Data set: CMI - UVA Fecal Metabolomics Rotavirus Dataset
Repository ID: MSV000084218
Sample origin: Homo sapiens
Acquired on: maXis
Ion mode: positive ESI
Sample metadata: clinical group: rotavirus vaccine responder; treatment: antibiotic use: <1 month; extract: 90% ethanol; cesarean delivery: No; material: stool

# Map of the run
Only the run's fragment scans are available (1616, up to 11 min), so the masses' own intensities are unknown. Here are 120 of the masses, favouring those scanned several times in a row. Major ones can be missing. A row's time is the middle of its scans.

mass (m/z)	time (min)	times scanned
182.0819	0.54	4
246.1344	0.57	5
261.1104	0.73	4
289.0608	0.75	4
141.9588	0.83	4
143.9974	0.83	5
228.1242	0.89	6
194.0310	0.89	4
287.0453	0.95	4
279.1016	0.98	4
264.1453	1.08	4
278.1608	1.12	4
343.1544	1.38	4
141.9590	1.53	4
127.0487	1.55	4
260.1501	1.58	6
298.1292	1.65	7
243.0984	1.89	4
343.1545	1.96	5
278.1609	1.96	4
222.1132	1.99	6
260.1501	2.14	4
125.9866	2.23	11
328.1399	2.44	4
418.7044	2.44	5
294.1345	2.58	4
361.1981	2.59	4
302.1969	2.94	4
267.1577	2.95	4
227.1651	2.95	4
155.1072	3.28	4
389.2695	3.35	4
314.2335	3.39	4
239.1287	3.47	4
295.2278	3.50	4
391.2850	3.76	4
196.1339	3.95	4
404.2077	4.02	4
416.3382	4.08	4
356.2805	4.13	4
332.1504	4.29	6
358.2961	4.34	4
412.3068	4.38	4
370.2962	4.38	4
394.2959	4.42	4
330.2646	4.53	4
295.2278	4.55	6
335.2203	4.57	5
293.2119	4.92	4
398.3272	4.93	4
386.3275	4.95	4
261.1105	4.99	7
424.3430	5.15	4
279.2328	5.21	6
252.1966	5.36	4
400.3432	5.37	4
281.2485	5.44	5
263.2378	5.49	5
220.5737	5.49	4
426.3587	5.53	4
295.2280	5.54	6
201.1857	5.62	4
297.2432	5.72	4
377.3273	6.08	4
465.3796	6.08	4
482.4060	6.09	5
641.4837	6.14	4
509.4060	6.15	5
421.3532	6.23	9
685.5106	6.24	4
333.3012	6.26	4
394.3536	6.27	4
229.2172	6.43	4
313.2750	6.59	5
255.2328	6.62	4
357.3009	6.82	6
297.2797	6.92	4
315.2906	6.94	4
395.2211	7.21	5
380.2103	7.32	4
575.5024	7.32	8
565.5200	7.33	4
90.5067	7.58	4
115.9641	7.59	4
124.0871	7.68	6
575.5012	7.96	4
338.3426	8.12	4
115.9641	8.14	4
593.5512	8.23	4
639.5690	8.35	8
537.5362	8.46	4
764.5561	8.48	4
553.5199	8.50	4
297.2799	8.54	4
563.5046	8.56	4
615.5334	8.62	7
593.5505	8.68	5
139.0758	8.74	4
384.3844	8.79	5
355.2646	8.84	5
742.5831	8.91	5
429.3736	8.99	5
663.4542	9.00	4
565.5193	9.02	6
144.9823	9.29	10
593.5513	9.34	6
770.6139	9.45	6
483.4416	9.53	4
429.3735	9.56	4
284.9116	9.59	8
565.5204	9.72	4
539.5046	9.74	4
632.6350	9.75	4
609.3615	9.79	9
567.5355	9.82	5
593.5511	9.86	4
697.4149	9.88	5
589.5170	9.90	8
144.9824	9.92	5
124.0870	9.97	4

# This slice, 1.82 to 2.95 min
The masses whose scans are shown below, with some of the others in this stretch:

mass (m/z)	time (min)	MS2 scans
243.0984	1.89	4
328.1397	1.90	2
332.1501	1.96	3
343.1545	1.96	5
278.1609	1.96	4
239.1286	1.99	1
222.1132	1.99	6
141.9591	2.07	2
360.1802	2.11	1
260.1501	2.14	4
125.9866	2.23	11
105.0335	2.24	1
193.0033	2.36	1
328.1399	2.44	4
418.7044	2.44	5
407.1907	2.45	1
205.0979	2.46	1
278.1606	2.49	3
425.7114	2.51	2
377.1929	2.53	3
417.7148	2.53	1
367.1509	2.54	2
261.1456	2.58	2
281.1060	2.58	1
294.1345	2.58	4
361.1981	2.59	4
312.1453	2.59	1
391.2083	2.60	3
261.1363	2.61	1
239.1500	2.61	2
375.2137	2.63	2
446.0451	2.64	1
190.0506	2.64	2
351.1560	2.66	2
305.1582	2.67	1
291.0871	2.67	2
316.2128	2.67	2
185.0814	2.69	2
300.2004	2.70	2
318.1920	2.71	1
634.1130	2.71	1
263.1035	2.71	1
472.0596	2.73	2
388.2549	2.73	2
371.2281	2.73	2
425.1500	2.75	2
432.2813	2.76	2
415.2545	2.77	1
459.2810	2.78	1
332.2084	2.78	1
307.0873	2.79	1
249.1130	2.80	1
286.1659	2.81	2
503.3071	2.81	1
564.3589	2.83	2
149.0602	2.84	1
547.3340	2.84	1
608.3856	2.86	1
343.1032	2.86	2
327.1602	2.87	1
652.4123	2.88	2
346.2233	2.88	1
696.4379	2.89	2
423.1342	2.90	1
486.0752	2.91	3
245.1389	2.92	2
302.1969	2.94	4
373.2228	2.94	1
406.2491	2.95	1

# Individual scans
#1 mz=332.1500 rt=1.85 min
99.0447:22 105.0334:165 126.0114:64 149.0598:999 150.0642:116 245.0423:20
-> Ion formula C18H22NO5+; adduct and structure open. This ion alone may not settle the call. (p = 0.94).
Peak assignments: 105.0334: C7H5O+; 149.0598: C9H9O2+

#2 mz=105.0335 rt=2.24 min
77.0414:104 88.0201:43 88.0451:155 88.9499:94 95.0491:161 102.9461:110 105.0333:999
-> Ion formula C7H5O+; adduct and structure open. May be an in-source fragment.

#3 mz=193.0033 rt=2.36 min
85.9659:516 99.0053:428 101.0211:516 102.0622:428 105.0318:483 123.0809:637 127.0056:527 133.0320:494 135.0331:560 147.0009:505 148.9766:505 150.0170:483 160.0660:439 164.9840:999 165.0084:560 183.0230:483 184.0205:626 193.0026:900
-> Precursor loses CO to 165.0084.

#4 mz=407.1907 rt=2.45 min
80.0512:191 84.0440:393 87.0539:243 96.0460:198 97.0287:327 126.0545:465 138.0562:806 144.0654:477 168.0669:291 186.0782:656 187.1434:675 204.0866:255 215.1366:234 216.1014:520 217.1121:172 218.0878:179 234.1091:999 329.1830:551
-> Small ions: 144.0654 C6H10NO3+, 97.0287 C5H5O2+, 84.0440 C4H6NO+.

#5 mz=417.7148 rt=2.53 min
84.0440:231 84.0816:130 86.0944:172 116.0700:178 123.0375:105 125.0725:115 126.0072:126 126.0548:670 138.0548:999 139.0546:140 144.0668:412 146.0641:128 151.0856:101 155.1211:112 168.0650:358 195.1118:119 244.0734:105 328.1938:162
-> Small ions: 138.0548 C7H8NO2+, 126.0548 C6H8NO2+, 84.0440 C4H6NO+.

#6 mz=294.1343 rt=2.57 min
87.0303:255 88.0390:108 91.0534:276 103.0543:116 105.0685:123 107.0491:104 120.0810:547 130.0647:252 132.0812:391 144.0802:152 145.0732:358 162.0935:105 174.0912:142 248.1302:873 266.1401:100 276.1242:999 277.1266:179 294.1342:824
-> Ion formula C15H20NO5+; adduct and structure open. (p = 0.99).
Peak assignments: 88.0390: C3H6NO2+; 91.0534: C7H7+; 103.0543: C8H7+; 107.0491: C7H7O+; 120.0810: C8H10N+; 130.0647: C9H8N+; 132.0812: C9H10N+; 144.0802: C10H10N+; 174.0912: C11H12NO+; 266.1401: C14H20NO4+ loss of CO; 276.1242: C15H18NO4+ loss of H2O; 294.1342: C15H20NO5+ (precursor)

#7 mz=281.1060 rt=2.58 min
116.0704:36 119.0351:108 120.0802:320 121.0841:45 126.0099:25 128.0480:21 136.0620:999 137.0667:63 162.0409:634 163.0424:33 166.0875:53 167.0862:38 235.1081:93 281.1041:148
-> Small ions: 119.0351 C5H3N4+.

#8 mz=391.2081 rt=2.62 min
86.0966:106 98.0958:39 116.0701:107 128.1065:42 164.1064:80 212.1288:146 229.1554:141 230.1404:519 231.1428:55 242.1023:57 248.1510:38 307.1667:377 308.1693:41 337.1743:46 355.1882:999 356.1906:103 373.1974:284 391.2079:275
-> C17H31N2O8+; most likely C17H30N2O8 as [M+H]+. No structure assigned. (p = 0.91).
Peak assignments: 86.0966: C5H12N+; 116.0701: C5H10NO2+; 128.1065: C7H14NO+; 164.1064: C10H14NO+; 212.1288: C11H18NO3+; 229.1554: C11H21N2O3+; 242.1023: C11H16NO5+; 307.1667: C16H23N2O4+; 355.1882: C17H27N2O6+ loss of 2 H2O; 373.1974: C17H29N2O7+ loss of H2O; 391.2079: C17H31N2O8+ (precursor)
Chance of each structure for C17H30N2O8 [M+H]+: CC(C)CC(NCC(=O)C(O)C(O)C(O)CO)C(=O)N1CCCC1C(=O)O (in silico), p=0.17; CCC(C)C(NCC(=O)C(O)C(O)C(O)CO)C(=O)N1CCCC1C(=O)O (in silico), p=0.03; none of these, p=0.80

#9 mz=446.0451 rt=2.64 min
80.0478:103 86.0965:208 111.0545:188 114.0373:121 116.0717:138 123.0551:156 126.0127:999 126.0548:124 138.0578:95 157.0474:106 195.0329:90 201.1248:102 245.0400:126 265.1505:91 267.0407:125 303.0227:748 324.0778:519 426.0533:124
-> Ranked ion formulas (unconfirmed): C14H16N5O8S2+ 0.57. If right, neutral C14H15N5O8S2, [M+H]+. Under C14H16N5O8S2+: fragment formulas: 324.0778 C12H14N5O4S+, 303.0227 C9H11N4O4S2+, 267.0407 C6H11N4O6S+, 245.0400 C8H9N2O7+, 126.0548 C6H8NO2+, 126.0127 C4H4N3S+, 123.0551 C6H7N2O+, 116.0717 C5H10NO2+, 114.0373 C5H8NS+.

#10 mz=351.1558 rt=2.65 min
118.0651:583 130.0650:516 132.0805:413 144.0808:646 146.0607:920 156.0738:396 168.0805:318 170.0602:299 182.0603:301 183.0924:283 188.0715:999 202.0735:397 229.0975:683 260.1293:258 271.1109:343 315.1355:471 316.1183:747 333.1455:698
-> C17H23N2O6+; most likely C17H22N2O6 as [M+H]+. No structure assigned. (p = 0.98).
Peak assignments: 118.0651: C8H8N+; 130.0650: C9H8N+; 132.0805: C9H10N+; 144.0808: C10H10N+; 146.0607: C9H8NO+; 168.0805: C12H10N+; 170.0602: C11H8NO+; 182.0603: C12H8NO+; 183.0924: C12H11N2+; 188.0715: C11H10NO2+; 202.0735: C11H10N2O2+•; 229.0975: C13H13N2O2+; 260.1293: C15H18NO3+ loss of C2H5NO3; 315.1355: C17H19N2O4+ loss of 2 H2O; 316.1183: C17H18NO5+ loss of H2O + NH3; 333.1455: C17H21N2O5+ loss of H2O

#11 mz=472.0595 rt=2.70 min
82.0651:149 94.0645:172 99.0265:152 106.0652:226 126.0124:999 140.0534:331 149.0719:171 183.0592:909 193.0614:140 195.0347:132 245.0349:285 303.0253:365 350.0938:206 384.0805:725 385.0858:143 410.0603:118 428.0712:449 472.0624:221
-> C16H18N5O8S2+; most likely C16H17N5O8S2 as [M+H]+. No structure assigned. (p = 0.92).
Peak assignments: 82.0651: C5H8N+; 94.0645: C6H8N+; 99.0265: C5H7S+; 106.0652: C7H8N+; 126.0124: C4H4N3S+; 140.0534: C7H10NS+; 149.0719: C8H9N2O+; 183.0592: C8H11N2OS+; 193.0614: C9H9N2O3+; 195.0347: C7H7N4OS+; 384.0805: C14H18N5O4S2+ loss of C2O4; 410.0603: C15H16N5O5S2+ loss of CH2O3; 428.0712: C15H18N5O6S2+ loss of CO2; 472.0624: C16H18N5O8S2+ (precursor)
Chance of each structure for C16H17N5O8S2 [M+H]+: CC=C1CSC(C(NC(=O)C(=NOCC(=O)O)c2csc(N)n2)C(=O)O)N=C1C(=O)O, p=0.11; CC1OC(=O)C2=C1CSC(C(NC(=O)C(=NOCC(=O)O)c1csc(N)n1)C(=O)O)N2, p=0.03; none of these, p=0.86

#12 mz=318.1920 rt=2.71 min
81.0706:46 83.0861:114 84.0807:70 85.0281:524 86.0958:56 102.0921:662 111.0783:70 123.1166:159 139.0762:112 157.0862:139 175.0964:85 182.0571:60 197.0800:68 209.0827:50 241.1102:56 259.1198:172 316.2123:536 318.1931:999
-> Lipid: CAR 8:1;O2 (C15H27NO6, [M+H]+). Only the carbons, unsaturation and extra oxygens of the chain are known.
Peak assignments: 81.0706: C6H9+; 83.0861: C6H11+; 84.0807: C5H10N+; 85.0281: C4H5O2+; 86.0958: C5H12N+; 102.0921: C5H12NO+; 123.1166: C9H15+; 139.0762: C8H11O2+; 157.0862: C8H13O3+; 175.0964: C8H15O4+; 318.1931: C15H28NO6+ (precursor)

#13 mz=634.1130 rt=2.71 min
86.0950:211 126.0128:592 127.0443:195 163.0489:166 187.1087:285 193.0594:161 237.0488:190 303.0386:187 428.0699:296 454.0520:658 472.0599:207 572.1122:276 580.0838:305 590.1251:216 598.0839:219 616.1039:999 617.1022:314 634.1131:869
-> Formula C28H17F2N7O9 ([M+H]+), rings plus double bonds: 23. No structure assigned.
Peak assignments: 163.0489: C6H5N5O+•; 193.0594: C7H7N5O2+•; 572.1122: C27H16F2N7O6+ loss of CH2O3; 590.1251: C27H18F2N7O7+ loss of CO2; 616.1039: C28H16F2N7O8+ loss of H2O; 634.1131: C28H18F2N7O9+ (precursor)

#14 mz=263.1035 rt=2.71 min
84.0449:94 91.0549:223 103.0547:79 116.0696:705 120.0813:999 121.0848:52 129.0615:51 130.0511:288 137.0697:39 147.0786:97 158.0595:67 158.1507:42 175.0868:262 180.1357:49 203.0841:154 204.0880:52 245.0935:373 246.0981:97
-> Ion formula C13H15N2O4+; adduct and structure open. This scan alone may not settle the call.

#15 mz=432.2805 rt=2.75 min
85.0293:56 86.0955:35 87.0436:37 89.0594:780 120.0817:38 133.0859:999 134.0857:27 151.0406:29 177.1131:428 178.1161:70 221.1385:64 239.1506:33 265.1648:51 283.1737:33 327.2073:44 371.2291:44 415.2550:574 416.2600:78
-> Likely Nonaethylene glycol, OCCOCCOCCOCCOCCOCCOCCOCCOCCO (C18H38O10, [M+NH4]+). (p = 0.85).
Peak assignments: 85.0293: C4H5O2+; 89.0594: C4H9O2+ (piece *CCOCCO); 133.0859: C6H13O3+ (piece *CCOCCOCCO); 177.1131: C8H17O4+ (piece *CCOCCOCCOCCO); 221.1385: C10H21O5+ (piece *CCOCCOCCOCCOCCO); 371.2291: C16H35O9+ (piece *OCCOCCOCCOCCOCCOCCOCCOCCO); 415.2550: C18H39O10+ loss of NH3
Chance of each structure for C18H38O10 [M+NH4]+: Nonaethylene glycol, OCCOCCOCCOCCOCCOCCOCCOCCOCCO, p=0.85; none of these, p=0.15

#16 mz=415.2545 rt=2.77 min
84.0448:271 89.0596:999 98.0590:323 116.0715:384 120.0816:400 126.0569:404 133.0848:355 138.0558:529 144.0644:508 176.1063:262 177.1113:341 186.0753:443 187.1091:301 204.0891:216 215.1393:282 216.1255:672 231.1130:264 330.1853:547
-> Appears at about the same time as scan 15, and together they fit one molecule, C18H38O10, as [M+NH4]+ there and [M+H]+ here. Without that clue: Small ions: 89.0596 C4H9O2+, 84.0448 C4H6NO+.

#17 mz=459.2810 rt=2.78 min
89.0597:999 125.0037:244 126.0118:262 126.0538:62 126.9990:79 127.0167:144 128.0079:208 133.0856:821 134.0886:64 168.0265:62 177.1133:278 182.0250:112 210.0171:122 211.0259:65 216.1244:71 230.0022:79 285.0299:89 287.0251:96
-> Likely decaethylene glycol, OCCOCCOCCOCCOCCOCCOCCOCCOCCOCCO (C20H42O11, [M+H]+). (p = 0.81). Class: Organooxygen compounds.
Peak assignments: 89.0597: C4H9O2+ (piece *CCOCCO); 133.0856: C6H13O3+ (piece *CCOCCOCCO); 177.1133: C8H17O4+ (piece *CCOCCOCCOCCO)
Chance of each structure for C20H42O11 [M+H]+: decaethylene glycol, OCCOCCOCCOCCOCCOCCOCCOCCOCCOCCO, p=0.81; none of these, p=0.19

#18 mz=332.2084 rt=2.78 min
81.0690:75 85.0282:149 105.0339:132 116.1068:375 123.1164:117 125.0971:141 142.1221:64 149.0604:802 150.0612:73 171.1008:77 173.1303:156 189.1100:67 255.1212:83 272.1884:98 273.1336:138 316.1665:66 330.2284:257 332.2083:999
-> Precursor loses C3H9N to 273.1336. Small ions: 123.1164 C9H15+, 116.1068 C6H14NO+, 85.0282 C4H5O2+.

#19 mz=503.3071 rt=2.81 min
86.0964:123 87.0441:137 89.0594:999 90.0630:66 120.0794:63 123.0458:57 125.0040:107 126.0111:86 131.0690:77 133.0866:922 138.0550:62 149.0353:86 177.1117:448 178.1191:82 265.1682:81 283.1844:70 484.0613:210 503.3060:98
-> Small ions: 138.0550 C7H8NO2+, 133.0866 C6H13O3+, 89.0594 C4H9O2+, 87.0441 C4H7O2+, 86.0964 C5H12N+.

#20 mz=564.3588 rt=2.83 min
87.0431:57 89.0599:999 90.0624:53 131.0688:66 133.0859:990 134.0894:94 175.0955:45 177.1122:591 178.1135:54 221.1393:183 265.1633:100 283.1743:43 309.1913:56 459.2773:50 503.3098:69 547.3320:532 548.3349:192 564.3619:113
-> dodecaethylene glycol, OCCOCCOCCOCCOCCOCCOCCOCCOCCOCCOCCOCCO; C24H50O13, [M+NH4]+. No standard was run. (p = 0.97).
Peak assignments: 89.0599: C4H9O2+ (piece *CCOCCO); 133.0859: C6H13O3+ (piece *CCOCCOCCO); 177.1122: C8H17O4+ (piece *CCOCCOCCOCCO); 221.1393: C10H21O5+ (piece *CCOCCOCCOCCOCCO); 309.1913: C14H29O7+ (piece *CCOCCOCCOCCOCCOCCOCCO); 547.3320: C24H51O13+ loss of NH3; 564.3619: C24H54NO13+ (precursor)
Chance of each structure for C24H50O13 [M+NH4]+: dodecaethylene glycol, OCCOCCOCCOCCOCCOCCOCCOCCOCCOCCOCCOCCO, p=0.97; none of these, p=0.03

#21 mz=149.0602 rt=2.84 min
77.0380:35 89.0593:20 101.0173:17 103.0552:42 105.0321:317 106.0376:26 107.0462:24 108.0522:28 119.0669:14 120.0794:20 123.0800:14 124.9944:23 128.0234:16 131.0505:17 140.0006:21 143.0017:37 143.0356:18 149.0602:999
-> C9H9O2+; most likely C9H8O2 as [M+H]+. No structure assigned.

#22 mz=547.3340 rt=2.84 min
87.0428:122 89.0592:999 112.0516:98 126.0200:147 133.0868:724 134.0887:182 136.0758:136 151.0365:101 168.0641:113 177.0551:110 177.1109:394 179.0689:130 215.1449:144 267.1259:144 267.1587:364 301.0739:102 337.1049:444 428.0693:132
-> Appears at about the same time as scan 20, and together they fit one molecule, C24H50O13, as [M+NH4]+ there and [M+H]+ here. Likely dodecaethylene glycol, OCCOCCOCCOCCOCCOCCOCCOCCOCCOCCOCCOCCO (C24H50O13, [M+H]+).

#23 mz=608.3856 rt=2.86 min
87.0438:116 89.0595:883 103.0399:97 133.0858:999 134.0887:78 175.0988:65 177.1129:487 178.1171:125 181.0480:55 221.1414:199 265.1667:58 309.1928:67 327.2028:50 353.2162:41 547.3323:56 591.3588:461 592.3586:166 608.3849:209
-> Level 3: C26H54O14 | [M+NH4]+ | HO-PEG13-OH or isomer | O(CCOCCO)CCOCCOCCOCCOCCOCCOCCOCCOCCOCCOCCO.
Peak assignments: 87.0438: C4H7O2+; 89.0595: C4H9O2+; 133.0858: C6H13O3+; 177.1129: C8H17O4+; 221.1414: C13H19NO2+•; 608.3849: C26H58NO14+ (precursor)

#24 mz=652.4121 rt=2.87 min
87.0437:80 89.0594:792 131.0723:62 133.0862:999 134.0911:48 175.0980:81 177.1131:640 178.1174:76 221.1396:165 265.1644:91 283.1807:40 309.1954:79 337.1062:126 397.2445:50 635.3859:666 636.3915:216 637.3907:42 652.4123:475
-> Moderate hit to HO-PEG14-OH, OCCOCCOCCOCCOCCOCCOCCOCCOCCOCCOCCOCCOCCOCCO; C28H58O15 as [M+NH4]+. The formula is firmer than the structure.
Peak assignments: 87.0437: C4H7O2+; 89.0594: C4H9O2+; 133.0862: C6H13O3+; 177.1131: C8H17O4+; 221.1396: C10H21O5+; 635.3859: C28H59O15+ loss of NH3; 652.4123: C28H62NO15+ (precursor)

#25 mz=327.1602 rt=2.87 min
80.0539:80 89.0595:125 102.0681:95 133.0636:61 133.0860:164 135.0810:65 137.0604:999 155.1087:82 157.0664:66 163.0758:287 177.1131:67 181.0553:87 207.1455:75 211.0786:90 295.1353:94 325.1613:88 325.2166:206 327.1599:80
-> Ion formula C20H23O4+; adduct and structure open. (p = 1.00).
Peak assignments: 135.0810: C9H11O+; 137.0604: C8H9O2+; 163.0758: C10H11O2+; 327.1599: C20H23O4+ (precursor)
Chance of each structure for C20H26O6 [M+H-2H2O]+: Secoisolariciresinol, COc1cc(CC(CO)C(CO)Cc2ccc(O)c(OC)c2)ccc1O, p=0.26; none of these, p=0.74

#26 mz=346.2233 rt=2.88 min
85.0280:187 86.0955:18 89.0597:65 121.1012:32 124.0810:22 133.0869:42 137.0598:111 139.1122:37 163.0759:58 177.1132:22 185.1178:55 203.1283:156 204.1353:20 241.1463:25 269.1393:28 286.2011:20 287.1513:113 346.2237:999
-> Level 3: CAR 10:1;O2 | C17H31NO6 | [M+H]+. Only the carbons, unsaturation and extra oxygens of the chain are known.
Peak assignments: 85.0280: C4H5O2+; 89.0597: C4H9O2+; 121.1012: C9H13+; 133.0869: C6H13O3+; 137.0598: C8H9O2+; 139.1122: C9H15O+; 163.0759: C10H11O2+; 177.1132: C8H17O4+; 185.1178: C10H17O3+; 203.1283: C10H19O4+; 241.1463: C16H19NO+•; 269.1393: C14H21O5+; 286.2011: C15H28NO4+ loss of C2H4O2; 346.2237: C17H32NO6+ (precursor)

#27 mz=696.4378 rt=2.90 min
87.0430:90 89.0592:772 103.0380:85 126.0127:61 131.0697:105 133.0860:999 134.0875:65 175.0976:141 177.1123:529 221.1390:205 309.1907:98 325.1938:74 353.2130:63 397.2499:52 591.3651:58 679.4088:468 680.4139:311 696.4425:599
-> Likely HO-PEG15-OH, OCCOCCOCCOCCOCCOCCOCCOCCOCCOCCOCCOCCOCCOCCOCCO (C30H62O16, [M+NH4]+). (p = 0.73).
Peak assignments: 89.0592: C4H9O2+ (piece *CCOCCO); 131.0697: C6H11O3+; 133.0860: C6H13O3+ (piece *CCOCCOCCO); 175.0976: C8H15O4+; 177.1123: C8H17O4+ (piece *CCOCCOCCOCCO); 221.1390: C10H21O5+ (piece *CCOCCOCCOCCOCCO); 309.1907: C14H29O7+ (piece *CCOCCOCCOCCOCCOCCOCCO); 353.2130: C23H29O3+; 696.4425: C30H66NO16+ (precursor)
Chance of each structure for C30H62O16 [M+NH4]+: HO-PEG15-OH, OCCOCCOCCOCCOCCOCCOCCOCCOCCOCCOCCOCCOCCOCCOCCO, p=0.73; none of these, p=0.27

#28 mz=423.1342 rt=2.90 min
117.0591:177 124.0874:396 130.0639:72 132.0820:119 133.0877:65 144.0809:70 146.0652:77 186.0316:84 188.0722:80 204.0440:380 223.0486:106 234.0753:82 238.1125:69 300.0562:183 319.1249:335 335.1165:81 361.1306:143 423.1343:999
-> C18H23N4O6S+; most likely C18H22N4O6S as [M+H]+. No structure assigned. (p = 0.88).
Peak assignments: 124.0874: C6H10N3+; 132.0820: C9H10N+; 144.0809: C10H10N+; 223.0486: C10H9NO5+•; 234.0753: C10H10N4O3+•; 300.0562: C15H12N2O3S+•; 319.1249: C17H21NO3S+•; 335.1165: C15H19N4O3S+ loss of C3H4O3; 423.1343: C18H23N4O6S+ (precursor)

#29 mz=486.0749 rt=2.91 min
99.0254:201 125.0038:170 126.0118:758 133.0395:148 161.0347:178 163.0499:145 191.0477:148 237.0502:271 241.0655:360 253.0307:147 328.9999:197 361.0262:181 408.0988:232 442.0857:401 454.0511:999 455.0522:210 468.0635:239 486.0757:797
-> Level 4: C15H13F2N9O6S | [M+H]+.
Peak assignments: 99.0254: C2H5F2O2+; 133.0395: C7H5N2O+; 328.9999: C10H6FN4O6S+; 361.0262: C12H6FN8O3S+; 408.0988: C14H12F2N9O4+ loss of CH2O2S; 442.0857: C14H14F2N9O4S+ loss of CO2; 454.0511: C14H10F2N9O5S+ loss of CH4O; 468.0635: C15H12F2N9O5S+ loss of H2O; 486.0757: C15H14F2N9O6S+ (precursor)

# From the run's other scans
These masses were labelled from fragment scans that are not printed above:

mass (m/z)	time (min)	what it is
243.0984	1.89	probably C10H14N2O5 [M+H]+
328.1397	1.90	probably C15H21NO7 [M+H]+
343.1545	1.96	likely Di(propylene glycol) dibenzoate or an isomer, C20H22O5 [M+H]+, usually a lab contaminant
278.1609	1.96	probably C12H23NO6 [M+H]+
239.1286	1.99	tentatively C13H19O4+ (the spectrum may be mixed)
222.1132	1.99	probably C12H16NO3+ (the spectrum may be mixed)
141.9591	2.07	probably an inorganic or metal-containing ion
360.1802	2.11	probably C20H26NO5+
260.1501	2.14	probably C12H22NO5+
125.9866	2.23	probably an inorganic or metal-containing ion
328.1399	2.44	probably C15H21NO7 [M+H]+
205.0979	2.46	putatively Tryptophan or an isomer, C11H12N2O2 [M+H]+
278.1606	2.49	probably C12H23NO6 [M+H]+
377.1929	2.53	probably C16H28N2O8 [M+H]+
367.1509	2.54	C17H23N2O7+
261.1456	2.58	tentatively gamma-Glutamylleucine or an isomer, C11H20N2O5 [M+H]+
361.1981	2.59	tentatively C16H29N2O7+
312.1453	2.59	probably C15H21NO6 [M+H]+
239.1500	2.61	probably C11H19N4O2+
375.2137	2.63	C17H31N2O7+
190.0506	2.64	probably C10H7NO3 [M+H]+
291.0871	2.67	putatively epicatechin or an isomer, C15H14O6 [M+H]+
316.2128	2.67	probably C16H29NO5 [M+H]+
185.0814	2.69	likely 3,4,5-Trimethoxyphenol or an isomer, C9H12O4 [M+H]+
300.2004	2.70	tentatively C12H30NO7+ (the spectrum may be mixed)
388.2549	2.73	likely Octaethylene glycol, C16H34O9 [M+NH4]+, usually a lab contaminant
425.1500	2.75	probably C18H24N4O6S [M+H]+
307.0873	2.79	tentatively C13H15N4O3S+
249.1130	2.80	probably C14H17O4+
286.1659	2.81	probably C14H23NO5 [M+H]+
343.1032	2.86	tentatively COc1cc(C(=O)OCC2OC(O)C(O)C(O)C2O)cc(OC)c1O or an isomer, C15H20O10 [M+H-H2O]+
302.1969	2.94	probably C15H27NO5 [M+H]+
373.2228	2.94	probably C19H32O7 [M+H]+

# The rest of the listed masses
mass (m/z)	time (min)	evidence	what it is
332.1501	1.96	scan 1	probably C18H22NO5+
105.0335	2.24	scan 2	probably C7H5O+
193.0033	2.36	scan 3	no label
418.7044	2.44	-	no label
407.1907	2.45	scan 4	no label
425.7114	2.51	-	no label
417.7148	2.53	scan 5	no label
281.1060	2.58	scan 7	no label
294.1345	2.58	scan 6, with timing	probably [M+H-H2O]+ of the molecule that gives 312.1453 (C15H21NO6)
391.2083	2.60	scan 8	probably C17H30N2O8 [M+H]+
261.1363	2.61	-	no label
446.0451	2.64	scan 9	no label
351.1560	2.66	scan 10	probably C17H22N2O6 [M+H]+
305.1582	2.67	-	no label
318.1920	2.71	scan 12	CAR 8:1;O2, C15H27NO6 [M+H]+
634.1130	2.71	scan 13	probably C28H17F2N7O9 [M+H]+
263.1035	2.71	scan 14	probably C13H15N2O4+
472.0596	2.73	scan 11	probably C16H17N5O8S2 [M+H]+
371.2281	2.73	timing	probably [M+H]+ of the molecule that gives 388.2549 (likely Octaethylene glycol), usually a lab contaminant
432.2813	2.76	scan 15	likely Nonaethylene glycol, C18H38O10 [M+NH4]+, usually a lab contaminant
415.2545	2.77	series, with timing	probably [M+H]+ of the molecule that gives 432.2813 (likely Nonaethylene glycol), usually a lab contaminant
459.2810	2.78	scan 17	likely decaethylene glycol, C20H42O11 [M+H]+, usually a lab contaminant
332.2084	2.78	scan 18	no label
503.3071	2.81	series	likely a PEG-type polymer or detergent, one of a series 44.026 Da apart in neutral mass
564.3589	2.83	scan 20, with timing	probably [M+NH4]+ of the molecule that gives 547.3340 (likely dodecaethylene glycol), usually a lab contaminant
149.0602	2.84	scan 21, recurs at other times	probably C9H8O2 [M+H]+ (perhaps background, or a peak's tail)
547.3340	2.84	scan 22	likely dodecaethylene glycol, C24H50O13 [M+H]+, usually a lab contaminant
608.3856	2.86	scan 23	tentatively HO-PEG13-OH or an isomer, C26H54O14 [M+NH4]+, usually a lab contaminant
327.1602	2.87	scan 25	C20H23O4+
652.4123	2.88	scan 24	tentatively HO-PEG14-OH or an isomer, C28H58O15 [M+NH4]+, usually a lab contaminant
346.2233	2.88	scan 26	CAR 10:1;O2, C17H31NO6 [M+H]+
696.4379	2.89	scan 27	likely HO-PEG15-OH, C30H62O16 [M+NH4]+, usually a lab contaminant
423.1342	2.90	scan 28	probably C18H22N4O6S [M+H]+
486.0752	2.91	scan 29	probably C15H13F2N9O6S [M+H]+
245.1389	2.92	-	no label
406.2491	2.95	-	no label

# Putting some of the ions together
- At 2.59 min, 2 masses probably come from one molecule, C15H21NO6: 312.1453 [M+H]+ and 294.1345 [M+H-H2O]+.
- At 2.73 min, 2 masses probably come from one molecule, likely Octaethylene glycol (C16H34O9), usually a lab contaminant: 388.2549 [M+NH4]+ and 371.2281 [M+H]+.
- At 2.76 min, 2 masses probably come from one molecule, likely Nonaethylene glycol (C18H38O10), usually a lab contaminant: 432.2813 [M+NH4]+ and 415.2545 [M+H]+.
- At 2.84 min, 2 masses probably come from one molecule, likely dodecaethylene glycol (C24H50O13), usually a lab contaminant: 547.3340 [M+H]+ and 564.3589 [M+NH4]+.